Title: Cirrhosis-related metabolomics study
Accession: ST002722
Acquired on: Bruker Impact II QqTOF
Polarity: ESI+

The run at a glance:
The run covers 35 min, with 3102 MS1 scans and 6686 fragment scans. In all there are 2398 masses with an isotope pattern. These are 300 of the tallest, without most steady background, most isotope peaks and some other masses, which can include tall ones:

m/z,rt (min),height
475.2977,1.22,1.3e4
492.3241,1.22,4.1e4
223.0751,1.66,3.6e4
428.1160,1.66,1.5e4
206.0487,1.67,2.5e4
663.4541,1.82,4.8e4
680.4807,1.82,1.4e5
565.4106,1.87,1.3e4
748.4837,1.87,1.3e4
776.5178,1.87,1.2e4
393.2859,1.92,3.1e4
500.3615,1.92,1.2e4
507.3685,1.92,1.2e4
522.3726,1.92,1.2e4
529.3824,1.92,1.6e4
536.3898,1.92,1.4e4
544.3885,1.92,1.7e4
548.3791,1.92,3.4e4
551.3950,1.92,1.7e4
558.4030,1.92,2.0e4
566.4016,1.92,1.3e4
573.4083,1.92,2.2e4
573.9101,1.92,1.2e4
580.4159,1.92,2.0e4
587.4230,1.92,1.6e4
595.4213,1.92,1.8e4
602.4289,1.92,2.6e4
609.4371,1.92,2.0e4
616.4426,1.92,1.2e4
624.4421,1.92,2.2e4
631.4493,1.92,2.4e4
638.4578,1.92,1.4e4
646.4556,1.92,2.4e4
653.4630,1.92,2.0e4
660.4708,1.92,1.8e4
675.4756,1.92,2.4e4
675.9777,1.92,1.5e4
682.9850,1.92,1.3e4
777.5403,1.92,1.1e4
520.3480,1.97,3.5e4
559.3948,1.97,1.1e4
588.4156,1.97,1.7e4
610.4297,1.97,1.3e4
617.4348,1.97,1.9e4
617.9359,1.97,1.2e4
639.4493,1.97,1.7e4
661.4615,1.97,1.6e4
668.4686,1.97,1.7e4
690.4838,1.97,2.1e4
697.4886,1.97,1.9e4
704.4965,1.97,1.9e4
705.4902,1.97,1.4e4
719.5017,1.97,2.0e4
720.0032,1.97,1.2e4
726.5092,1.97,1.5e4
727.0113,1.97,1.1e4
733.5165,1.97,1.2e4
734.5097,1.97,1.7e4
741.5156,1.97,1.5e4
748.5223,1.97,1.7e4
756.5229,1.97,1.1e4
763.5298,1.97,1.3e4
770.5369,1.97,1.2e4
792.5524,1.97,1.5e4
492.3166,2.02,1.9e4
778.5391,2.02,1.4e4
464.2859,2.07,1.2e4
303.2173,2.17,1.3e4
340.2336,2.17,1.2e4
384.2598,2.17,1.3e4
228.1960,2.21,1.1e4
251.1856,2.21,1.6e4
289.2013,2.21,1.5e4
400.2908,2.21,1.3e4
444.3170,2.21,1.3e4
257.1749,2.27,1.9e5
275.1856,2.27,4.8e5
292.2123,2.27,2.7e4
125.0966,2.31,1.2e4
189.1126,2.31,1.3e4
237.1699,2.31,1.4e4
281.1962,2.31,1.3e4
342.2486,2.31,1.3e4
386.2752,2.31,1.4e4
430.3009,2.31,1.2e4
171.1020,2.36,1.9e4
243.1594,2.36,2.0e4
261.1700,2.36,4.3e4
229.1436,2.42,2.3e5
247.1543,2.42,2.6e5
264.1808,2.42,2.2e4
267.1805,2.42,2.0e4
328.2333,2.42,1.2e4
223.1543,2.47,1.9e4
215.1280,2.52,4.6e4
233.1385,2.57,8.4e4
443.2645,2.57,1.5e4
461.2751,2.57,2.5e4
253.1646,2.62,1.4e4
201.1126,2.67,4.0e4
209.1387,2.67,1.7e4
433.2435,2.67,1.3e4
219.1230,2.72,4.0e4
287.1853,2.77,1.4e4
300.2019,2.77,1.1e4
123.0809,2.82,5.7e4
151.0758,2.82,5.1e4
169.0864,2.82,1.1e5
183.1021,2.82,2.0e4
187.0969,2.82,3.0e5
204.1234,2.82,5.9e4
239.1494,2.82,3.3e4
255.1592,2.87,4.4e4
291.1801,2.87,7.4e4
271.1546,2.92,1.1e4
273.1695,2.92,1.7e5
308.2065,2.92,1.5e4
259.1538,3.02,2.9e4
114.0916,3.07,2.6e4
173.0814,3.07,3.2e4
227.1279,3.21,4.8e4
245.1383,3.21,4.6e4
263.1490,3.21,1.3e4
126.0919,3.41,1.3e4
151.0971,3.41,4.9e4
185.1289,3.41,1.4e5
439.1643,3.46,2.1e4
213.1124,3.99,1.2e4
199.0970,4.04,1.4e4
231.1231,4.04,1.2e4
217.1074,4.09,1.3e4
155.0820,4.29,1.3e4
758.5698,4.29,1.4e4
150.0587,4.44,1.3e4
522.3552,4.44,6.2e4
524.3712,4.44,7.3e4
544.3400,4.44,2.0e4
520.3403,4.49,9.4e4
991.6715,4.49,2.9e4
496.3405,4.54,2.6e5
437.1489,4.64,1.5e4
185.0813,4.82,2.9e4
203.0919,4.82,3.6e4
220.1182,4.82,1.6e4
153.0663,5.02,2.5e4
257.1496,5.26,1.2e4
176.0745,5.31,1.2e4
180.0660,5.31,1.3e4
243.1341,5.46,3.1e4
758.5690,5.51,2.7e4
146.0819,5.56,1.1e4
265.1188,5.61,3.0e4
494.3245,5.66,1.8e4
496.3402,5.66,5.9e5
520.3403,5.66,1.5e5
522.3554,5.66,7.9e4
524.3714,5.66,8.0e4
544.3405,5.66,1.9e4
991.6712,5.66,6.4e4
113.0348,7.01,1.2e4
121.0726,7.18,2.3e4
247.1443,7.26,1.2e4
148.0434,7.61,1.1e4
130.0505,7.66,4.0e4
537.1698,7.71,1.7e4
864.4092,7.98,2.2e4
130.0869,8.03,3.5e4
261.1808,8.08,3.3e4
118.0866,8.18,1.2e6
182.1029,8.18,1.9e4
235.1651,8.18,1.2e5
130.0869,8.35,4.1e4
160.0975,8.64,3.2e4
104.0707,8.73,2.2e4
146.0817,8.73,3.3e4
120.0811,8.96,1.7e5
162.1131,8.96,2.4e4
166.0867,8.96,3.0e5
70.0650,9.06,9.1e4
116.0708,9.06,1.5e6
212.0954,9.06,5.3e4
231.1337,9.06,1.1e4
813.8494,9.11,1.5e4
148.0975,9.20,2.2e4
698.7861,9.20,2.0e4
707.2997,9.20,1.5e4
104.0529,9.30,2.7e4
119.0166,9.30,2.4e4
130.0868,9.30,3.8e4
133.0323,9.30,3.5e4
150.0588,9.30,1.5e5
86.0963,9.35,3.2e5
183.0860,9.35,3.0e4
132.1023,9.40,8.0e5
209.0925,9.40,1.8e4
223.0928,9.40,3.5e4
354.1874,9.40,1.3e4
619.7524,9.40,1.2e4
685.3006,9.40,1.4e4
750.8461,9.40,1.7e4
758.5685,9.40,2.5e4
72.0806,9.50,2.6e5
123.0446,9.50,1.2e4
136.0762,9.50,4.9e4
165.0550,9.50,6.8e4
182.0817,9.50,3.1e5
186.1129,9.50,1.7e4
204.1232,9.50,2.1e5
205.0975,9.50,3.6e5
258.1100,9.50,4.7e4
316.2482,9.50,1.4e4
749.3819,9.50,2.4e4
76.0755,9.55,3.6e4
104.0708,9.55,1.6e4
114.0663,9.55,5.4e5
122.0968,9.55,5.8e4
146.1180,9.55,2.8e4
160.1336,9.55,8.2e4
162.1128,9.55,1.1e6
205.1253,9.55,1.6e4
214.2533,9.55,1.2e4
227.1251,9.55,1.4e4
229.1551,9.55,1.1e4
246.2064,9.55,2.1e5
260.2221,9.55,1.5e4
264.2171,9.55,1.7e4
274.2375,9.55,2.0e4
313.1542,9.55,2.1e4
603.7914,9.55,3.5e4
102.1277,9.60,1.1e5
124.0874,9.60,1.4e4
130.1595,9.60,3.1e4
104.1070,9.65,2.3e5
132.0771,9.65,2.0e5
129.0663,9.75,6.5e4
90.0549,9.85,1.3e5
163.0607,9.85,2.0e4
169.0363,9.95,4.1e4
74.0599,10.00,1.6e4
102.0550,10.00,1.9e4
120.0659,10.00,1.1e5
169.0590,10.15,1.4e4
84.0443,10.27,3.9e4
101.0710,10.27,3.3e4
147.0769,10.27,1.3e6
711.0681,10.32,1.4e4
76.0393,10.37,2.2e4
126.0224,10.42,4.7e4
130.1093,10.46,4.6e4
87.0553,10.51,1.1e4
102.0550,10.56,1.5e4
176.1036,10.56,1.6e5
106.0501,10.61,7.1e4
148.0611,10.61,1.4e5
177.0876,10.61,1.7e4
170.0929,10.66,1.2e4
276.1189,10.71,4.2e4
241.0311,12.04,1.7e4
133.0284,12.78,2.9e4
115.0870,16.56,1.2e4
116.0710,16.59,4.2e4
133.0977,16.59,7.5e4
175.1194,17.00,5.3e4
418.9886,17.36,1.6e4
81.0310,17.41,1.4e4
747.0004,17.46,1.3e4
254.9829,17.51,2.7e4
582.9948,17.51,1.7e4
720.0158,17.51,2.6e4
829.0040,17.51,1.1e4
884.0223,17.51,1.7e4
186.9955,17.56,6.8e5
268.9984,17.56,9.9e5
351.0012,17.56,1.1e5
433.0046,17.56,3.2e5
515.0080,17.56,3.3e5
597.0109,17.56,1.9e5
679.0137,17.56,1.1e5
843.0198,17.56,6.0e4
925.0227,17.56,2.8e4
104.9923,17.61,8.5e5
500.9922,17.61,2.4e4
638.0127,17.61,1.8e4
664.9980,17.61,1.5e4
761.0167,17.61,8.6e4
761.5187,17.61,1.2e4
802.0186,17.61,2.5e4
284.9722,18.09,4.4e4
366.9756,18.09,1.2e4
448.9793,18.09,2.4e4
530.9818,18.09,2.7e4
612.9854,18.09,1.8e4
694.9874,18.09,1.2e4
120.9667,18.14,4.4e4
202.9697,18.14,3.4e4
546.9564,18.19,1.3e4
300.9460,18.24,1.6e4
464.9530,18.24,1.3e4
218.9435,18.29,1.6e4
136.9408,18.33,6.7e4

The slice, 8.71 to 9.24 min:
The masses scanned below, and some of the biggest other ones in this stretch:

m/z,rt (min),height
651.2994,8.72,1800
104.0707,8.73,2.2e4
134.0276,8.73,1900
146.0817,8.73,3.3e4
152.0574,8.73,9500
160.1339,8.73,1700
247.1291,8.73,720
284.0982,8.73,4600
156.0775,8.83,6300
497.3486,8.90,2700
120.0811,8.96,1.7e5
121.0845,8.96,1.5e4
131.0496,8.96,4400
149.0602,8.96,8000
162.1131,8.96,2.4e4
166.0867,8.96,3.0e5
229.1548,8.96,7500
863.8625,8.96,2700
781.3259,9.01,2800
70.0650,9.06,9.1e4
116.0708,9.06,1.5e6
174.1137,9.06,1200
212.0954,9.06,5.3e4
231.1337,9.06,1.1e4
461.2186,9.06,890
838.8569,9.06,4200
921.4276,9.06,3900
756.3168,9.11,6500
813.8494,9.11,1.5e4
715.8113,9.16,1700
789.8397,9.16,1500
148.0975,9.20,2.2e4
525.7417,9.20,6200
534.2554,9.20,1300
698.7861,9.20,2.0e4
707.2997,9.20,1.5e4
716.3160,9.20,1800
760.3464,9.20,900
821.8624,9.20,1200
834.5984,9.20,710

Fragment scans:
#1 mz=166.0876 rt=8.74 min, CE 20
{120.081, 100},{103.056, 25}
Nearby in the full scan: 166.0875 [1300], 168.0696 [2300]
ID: Likely Phenylalanine, NC(Cc1ccccc1)C(=O)O (C9H11NO2, [M+H]+). (p = 0.89). Class: Carboxylic acids and derivatives. A better scan would help confirm this.
Peak assignments:
  103.056 C8H7+ loss of CH5NO2
  120.081 C8H10N+ phenylalanine immonium
Candidates for C9H11NO2 [M+H]+, with the chance of each:
  Phenylalanine, NC(Cc1ccccc1)C(=O)O (0.89)
  other (0.11)

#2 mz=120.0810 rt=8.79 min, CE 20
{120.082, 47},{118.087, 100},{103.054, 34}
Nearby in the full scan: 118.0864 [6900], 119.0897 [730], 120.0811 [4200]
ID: Appears at about the same time as scan 1, whose fragments include this mass, so it may be a piece formed before the scan. Going by this scan only: The ion is C8H10N+. A better scan would help confirm this. Some main peaks are unassigned, so the spectrum may be mixed.

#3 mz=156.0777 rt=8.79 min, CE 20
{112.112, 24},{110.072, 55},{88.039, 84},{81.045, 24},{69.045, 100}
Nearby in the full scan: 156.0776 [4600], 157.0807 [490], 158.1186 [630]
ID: Likely 3-(1-Pyrazolyl)-alanine, NC(Cn1cccn1)C(=O)O (C6H9N3O2, [M+H]+). (p = 0.78). Class: Carboxylic acids and derivatives.
Peak assignments:
  69.045 C3H5N2+ loss of C3H5NO2
  81.045 C4H5N2+ (piece *Cn1cccn1)
  88.039 C3H6NO2+ loss of C3H4N2
  110.072 C5H8N3+ loss of CH2O2
Candidates for C6H9N3O2 [M+H]+, with the chance of each:
  3-(1-Pyrazolyl)-alanine, NC(Cn1cccn1)C(=O)O (0.78)
  other (0.22)

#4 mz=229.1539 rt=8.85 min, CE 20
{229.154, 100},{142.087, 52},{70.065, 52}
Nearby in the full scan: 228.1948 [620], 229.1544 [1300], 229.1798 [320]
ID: [M]+ of C11H21N2O3; best candidate, uncertain: Tmap, CC(C(=O)N1CCCC1C(=O)[O-])[N+](C)(C)C. (p = 0.65). Class: Carboxylic acids and derivatives. A better scan would help confirm this.
Peak assignments:
  70.065 C4H8N+ loss of C7H13NO3
  142.087 C7H12NO2+ loss of C4H9NO
  229.154 precursor
Candidates for C11H20N2O3 [M]+, with the chance of each:
  Tmap, CC(C(=O)N1CCCC1C(=O)[O-])[N+](C)(C)C (0.65)
  other (0.35)

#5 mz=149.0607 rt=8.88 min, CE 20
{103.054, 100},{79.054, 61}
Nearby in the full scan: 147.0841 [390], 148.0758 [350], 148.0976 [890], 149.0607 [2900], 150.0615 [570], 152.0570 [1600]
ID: Likely formula C9H8O2 ([M+H]+, ion C9H9O2+). (p = 0.74).
Peak assignments:
  79.054 C6H7+ loss of C3H2O2
  103.054 C8H7+ loss of CH2O2
Candidates, with the chance of each:
  3-Isochromanone, O=C1Cc2ccccc2CO1 as [M+H]+ (0.07)
  Tropic acid, O=C(O)C(CO)c1ccccc1 as [M+H-H2O]+ (0.04)
  other (0.89)

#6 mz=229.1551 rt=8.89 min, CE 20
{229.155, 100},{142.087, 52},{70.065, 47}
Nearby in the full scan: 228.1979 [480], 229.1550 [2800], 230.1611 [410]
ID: Ion formula probably C11H21N2O3+. (p = 0.78). Class: Carboxylic acids and derivatives.
Peak assignments:
  70.065 C4H8N+ loss of C7H13NO3
  142.087 C7H12NO2+ loss of C4H9NO
  229.155 precursor

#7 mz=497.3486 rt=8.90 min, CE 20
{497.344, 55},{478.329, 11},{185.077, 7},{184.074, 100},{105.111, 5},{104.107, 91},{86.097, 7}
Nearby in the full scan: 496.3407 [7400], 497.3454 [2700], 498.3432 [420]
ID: Low-mass fragments fit 104.107 C5H14NO+, 86.097 C5H12N+. Often a marker: 104.107 (choline); isomers are possible.

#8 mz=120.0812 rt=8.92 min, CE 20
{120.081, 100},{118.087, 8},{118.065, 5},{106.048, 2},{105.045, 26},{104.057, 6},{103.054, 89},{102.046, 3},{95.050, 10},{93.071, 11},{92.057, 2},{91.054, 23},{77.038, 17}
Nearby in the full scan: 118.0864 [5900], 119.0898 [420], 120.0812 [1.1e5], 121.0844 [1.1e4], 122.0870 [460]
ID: Appears at about the same time as scan 1, which has this ion among its fragments, so it may be a piece broken off in the ion source. Going by this scan only: The ion is C8H10N+. May be an in-source fragment. (p = 1.00).
Peak assignments:
  77.038 C6H5+ loss of C2H5N
  91.054 C7H7+ loss of CH3N
  93.071 C7H9+ loss of HCN
  103.054 C8H7+ loss of NH3
  120.081 precursor

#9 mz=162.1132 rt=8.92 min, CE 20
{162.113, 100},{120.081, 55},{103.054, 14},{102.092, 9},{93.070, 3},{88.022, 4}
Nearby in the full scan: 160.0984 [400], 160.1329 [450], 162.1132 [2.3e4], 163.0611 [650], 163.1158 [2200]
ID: Ion formula probably C7H16NO3+. Another ion of the same compound would help confirm this.

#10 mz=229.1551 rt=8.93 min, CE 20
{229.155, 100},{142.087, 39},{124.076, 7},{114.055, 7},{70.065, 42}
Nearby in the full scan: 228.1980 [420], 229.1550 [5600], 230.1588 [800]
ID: Likely formula C11H20N2O3 ([M+H]+, ion C11H21N2O3+). (p = 0.78). Class: Carboxylic acids and derivatives.
Peak assignments:
  70.065 C4H8N+ loss of C7H13NO3
  114.055 C5H8NO2+ loss of C6H13NO
  124.076 C7H10NO+ loss of C4H11NO2
  142.087 C7H12NO2+ loss of C4H9NO
  229.155 precursor

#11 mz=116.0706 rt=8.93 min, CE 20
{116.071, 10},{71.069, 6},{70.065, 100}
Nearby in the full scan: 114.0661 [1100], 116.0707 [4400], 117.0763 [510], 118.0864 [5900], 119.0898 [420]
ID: Likely Proline, O=C(O)C1CCCN1 or a close isomer (C5H9NO2, [M+H]+). (p = 0.85). Class: Carboxylic acids and derivatives.
Peak assignments:
  70.065 C4H8N+ loss of CH2O2
  116.071 precursor
Candidates for C5H9NO2 [M+H]+, with the chance of each:
  Proline, O=C(O)C1CCCN1 (0.46)
  other (0.54)

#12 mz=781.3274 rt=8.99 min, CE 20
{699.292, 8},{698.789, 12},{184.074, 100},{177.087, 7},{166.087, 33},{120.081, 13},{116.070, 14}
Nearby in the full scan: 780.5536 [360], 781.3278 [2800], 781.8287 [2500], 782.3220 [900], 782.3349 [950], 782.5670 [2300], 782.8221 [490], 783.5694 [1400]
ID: Low-mass fragments fit 120.081 C8H10N+, 116.070 C5H10NO2+.

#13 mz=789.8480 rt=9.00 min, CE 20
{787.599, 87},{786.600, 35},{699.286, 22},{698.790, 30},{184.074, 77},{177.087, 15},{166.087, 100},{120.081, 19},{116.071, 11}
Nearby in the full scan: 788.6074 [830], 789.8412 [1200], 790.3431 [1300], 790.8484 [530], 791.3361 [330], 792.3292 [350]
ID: Precursor loses C3H9NO2 to 698.790. Low-mass fragments fit 116.071 C5H10NO2+. The spectrum may be mixed.

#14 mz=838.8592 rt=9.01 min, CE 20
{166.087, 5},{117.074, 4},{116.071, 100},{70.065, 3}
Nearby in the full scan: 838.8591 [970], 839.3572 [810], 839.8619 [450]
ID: Likely multiply charged ion. Another ion of the same compound would help confirm this. (p = 0.90)

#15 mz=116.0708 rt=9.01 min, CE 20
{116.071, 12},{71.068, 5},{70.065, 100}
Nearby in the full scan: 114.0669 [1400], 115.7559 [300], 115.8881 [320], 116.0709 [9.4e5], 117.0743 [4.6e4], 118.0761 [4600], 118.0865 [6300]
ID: The ion is C5H10NO2+. (p = 1.00). Class: Carboxylic acids and derivatives. May be an in-source fragment.
Peak assignments:
  70.065 C4H8N+ loss of CH2O2
  116.071 precursor

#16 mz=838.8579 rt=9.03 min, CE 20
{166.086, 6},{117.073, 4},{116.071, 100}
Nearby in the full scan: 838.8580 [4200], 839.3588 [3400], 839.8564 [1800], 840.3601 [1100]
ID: Likely multiply charged ion. Another ion of the same compound would help confirm this. (p = 0.90)

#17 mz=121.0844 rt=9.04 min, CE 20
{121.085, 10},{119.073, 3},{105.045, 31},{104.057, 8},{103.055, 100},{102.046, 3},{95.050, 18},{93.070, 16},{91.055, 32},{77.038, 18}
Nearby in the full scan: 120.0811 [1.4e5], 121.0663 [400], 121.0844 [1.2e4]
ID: Ion formula probably C8H10N+. What was isolated is the M+1 isotope of that ion. (p = 0.68)

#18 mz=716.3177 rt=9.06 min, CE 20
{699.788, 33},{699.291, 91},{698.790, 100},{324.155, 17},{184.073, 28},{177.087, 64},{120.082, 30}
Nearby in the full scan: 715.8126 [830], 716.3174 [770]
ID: Precursor loses NH3 to 699.291. Low-mass fragments fit 120.082 C8H10N+. Often a marker: 120.082 (phenylalanine immonium); isomers are possible. The spectrum may be mixed.

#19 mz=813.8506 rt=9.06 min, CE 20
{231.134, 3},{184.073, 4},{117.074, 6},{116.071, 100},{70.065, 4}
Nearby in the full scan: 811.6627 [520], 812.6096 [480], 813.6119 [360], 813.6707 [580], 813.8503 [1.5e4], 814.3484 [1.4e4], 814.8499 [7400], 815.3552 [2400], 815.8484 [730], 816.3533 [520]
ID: Likely multiply charged ion. Another ion of the same compound would help confirm this. (p = 0.90) The spectrum may be mixed.

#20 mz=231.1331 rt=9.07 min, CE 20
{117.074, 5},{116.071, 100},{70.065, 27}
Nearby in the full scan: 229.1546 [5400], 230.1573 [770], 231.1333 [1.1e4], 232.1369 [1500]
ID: Appears at about the same time as scan 11, and together they fit one molecule, C5H9NO2, as [M+H]+ there and [2M+H]+ here. That would make the ion C10H19N2O4+.
Peak assignments:
  70.065 C4H8N+ loss of C6H11NO4
  116.071 C5H10NO2+ loss of C5H9NO2

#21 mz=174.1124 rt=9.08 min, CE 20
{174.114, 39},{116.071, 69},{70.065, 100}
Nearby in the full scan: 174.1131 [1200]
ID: Likely formula C8H15NO3 ([M+H]+, ion C8H16NO3+). (p = 0.87). Class: Carboxylic acids and derivatives.
Peak assignments:
  70.065 C4H8N+ loss of C4H8O3
  116.071 C5H10NO2+ loss of C3H6O
  174.114 precursor

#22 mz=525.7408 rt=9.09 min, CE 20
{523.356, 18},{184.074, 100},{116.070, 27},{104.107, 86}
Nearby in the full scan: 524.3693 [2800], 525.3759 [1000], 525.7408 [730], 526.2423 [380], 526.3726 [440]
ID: Likely multiply charged ion. Another ion of the same compound would help confirm this. (p = 0.90) The spectrum may be mixed.

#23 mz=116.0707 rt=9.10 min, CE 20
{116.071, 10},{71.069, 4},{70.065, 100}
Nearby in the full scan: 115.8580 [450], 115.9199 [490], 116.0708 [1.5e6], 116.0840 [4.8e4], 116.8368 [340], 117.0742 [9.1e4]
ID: The ion is C5H10NO2+. (p = 1.00). Class: Carboxylic acids and derivatives. May be an in-source fragment.
Peak assignments:
  70.065 C4H8N+ loss of CH2O2
  116.071 precursor

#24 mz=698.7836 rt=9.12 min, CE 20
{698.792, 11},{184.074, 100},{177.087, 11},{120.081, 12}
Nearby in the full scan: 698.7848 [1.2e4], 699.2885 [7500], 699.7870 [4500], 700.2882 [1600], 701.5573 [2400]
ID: Likely multiply charged ion. Another ion of the same compound would help confirm this. (p = 0.90)

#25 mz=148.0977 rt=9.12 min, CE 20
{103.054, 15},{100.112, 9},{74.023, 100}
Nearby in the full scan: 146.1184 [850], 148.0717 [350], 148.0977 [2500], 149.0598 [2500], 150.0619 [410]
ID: The ion is C6H14NO3+. (p = 1.00).
Peak assignments:
  74.023 C2H4NO2+ loss of C4H10O

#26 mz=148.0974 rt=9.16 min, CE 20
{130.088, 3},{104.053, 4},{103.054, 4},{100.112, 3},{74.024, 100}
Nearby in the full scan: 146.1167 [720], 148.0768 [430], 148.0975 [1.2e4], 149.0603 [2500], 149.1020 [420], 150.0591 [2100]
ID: The ion is C6H14NO3+. (p = 1.00).
Peak assignments:
  74.024 C2H4NO2+ loss of C4H10O

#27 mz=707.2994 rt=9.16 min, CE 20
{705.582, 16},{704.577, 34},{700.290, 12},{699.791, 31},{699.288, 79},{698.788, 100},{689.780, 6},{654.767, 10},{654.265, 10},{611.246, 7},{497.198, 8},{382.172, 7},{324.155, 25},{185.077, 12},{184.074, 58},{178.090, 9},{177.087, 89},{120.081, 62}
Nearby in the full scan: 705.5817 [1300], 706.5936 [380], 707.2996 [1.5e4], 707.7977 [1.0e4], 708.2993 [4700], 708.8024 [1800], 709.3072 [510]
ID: Likely multiply charged ion. Another ion of the same compound would help confirm this. (p = 0.90)

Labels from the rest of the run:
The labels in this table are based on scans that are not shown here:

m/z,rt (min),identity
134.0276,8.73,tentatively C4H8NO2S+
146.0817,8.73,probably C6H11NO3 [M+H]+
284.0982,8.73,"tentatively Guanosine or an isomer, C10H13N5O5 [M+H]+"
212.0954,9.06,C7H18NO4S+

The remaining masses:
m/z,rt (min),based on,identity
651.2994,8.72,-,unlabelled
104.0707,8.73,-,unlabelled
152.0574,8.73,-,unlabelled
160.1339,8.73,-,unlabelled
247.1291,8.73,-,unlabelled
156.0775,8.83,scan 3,"likely 3-(1-Pyrazolyl)-alanine, C6H9N3O2 [M+H]+"
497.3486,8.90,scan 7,unlabelled
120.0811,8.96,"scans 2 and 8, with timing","C8H10N+, probably an in-source fragment of the molecule that gives 166.0867 (likely Phenylalanine)"
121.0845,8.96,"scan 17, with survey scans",probably an isotope peak of 120.0811
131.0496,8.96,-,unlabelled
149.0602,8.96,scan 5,probably C9H8O2 [M+H]+
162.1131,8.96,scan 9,tentatively C7H16NO3+
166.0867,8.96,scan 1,"likely Phenylalanine, C9H11NO2 [M+H]+"
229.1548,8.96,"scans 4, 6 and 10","tentatively Tmap, C11H21N2O3 [M]+"
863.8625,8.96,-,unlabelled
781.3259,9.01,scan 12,unlabelled
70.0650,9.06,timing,probably an in-source fragment of the molecule that gives 116.0708 (likely Proline or an isomer)
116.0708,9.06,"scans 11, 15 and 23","likely Proline or an isomer, C5H9NO2 [M+H]+"
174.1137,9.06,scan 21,probably C8H15NO3 [M+H]+
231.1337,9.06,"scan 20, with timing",probably [2M+H]+ of the molecule that gives 116.0708 (likely Proline or an isomer)
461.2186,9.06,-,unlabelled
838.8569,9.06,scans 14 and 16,probably a multiply charged ion
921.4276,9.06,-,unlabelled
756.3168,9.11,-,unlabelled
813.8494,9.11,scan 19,probably a multiply charged ion
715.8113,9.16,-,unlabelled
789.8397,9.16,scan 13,unlabelled
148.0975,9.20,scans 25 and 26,C6H14NO3+
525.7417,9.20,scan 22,probably a multiply charged ion
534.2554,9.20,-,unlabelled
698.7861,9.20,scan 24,probably a multiply charged ion
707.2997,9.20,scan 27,probably a multiply charged ion
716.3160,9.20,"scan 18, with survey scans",probably an isotope peak of 715.8113
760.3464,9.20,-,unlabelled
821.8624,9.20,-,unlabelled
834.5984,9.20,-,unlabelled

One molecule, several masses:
- At 8.96 min, 2 masses probably come from one molecule, likely Phenylalanine (C9H11NO2): 166.0867 [M+H]+ and 120.0811 fragment.
- At 9.06 min, 3 masses probably come from one molecule, likely Proline or an isomer (C5H9NO2): 116.0708 [M+H]+, 231.1337 [2M+H]+ and 70.0650 fragment.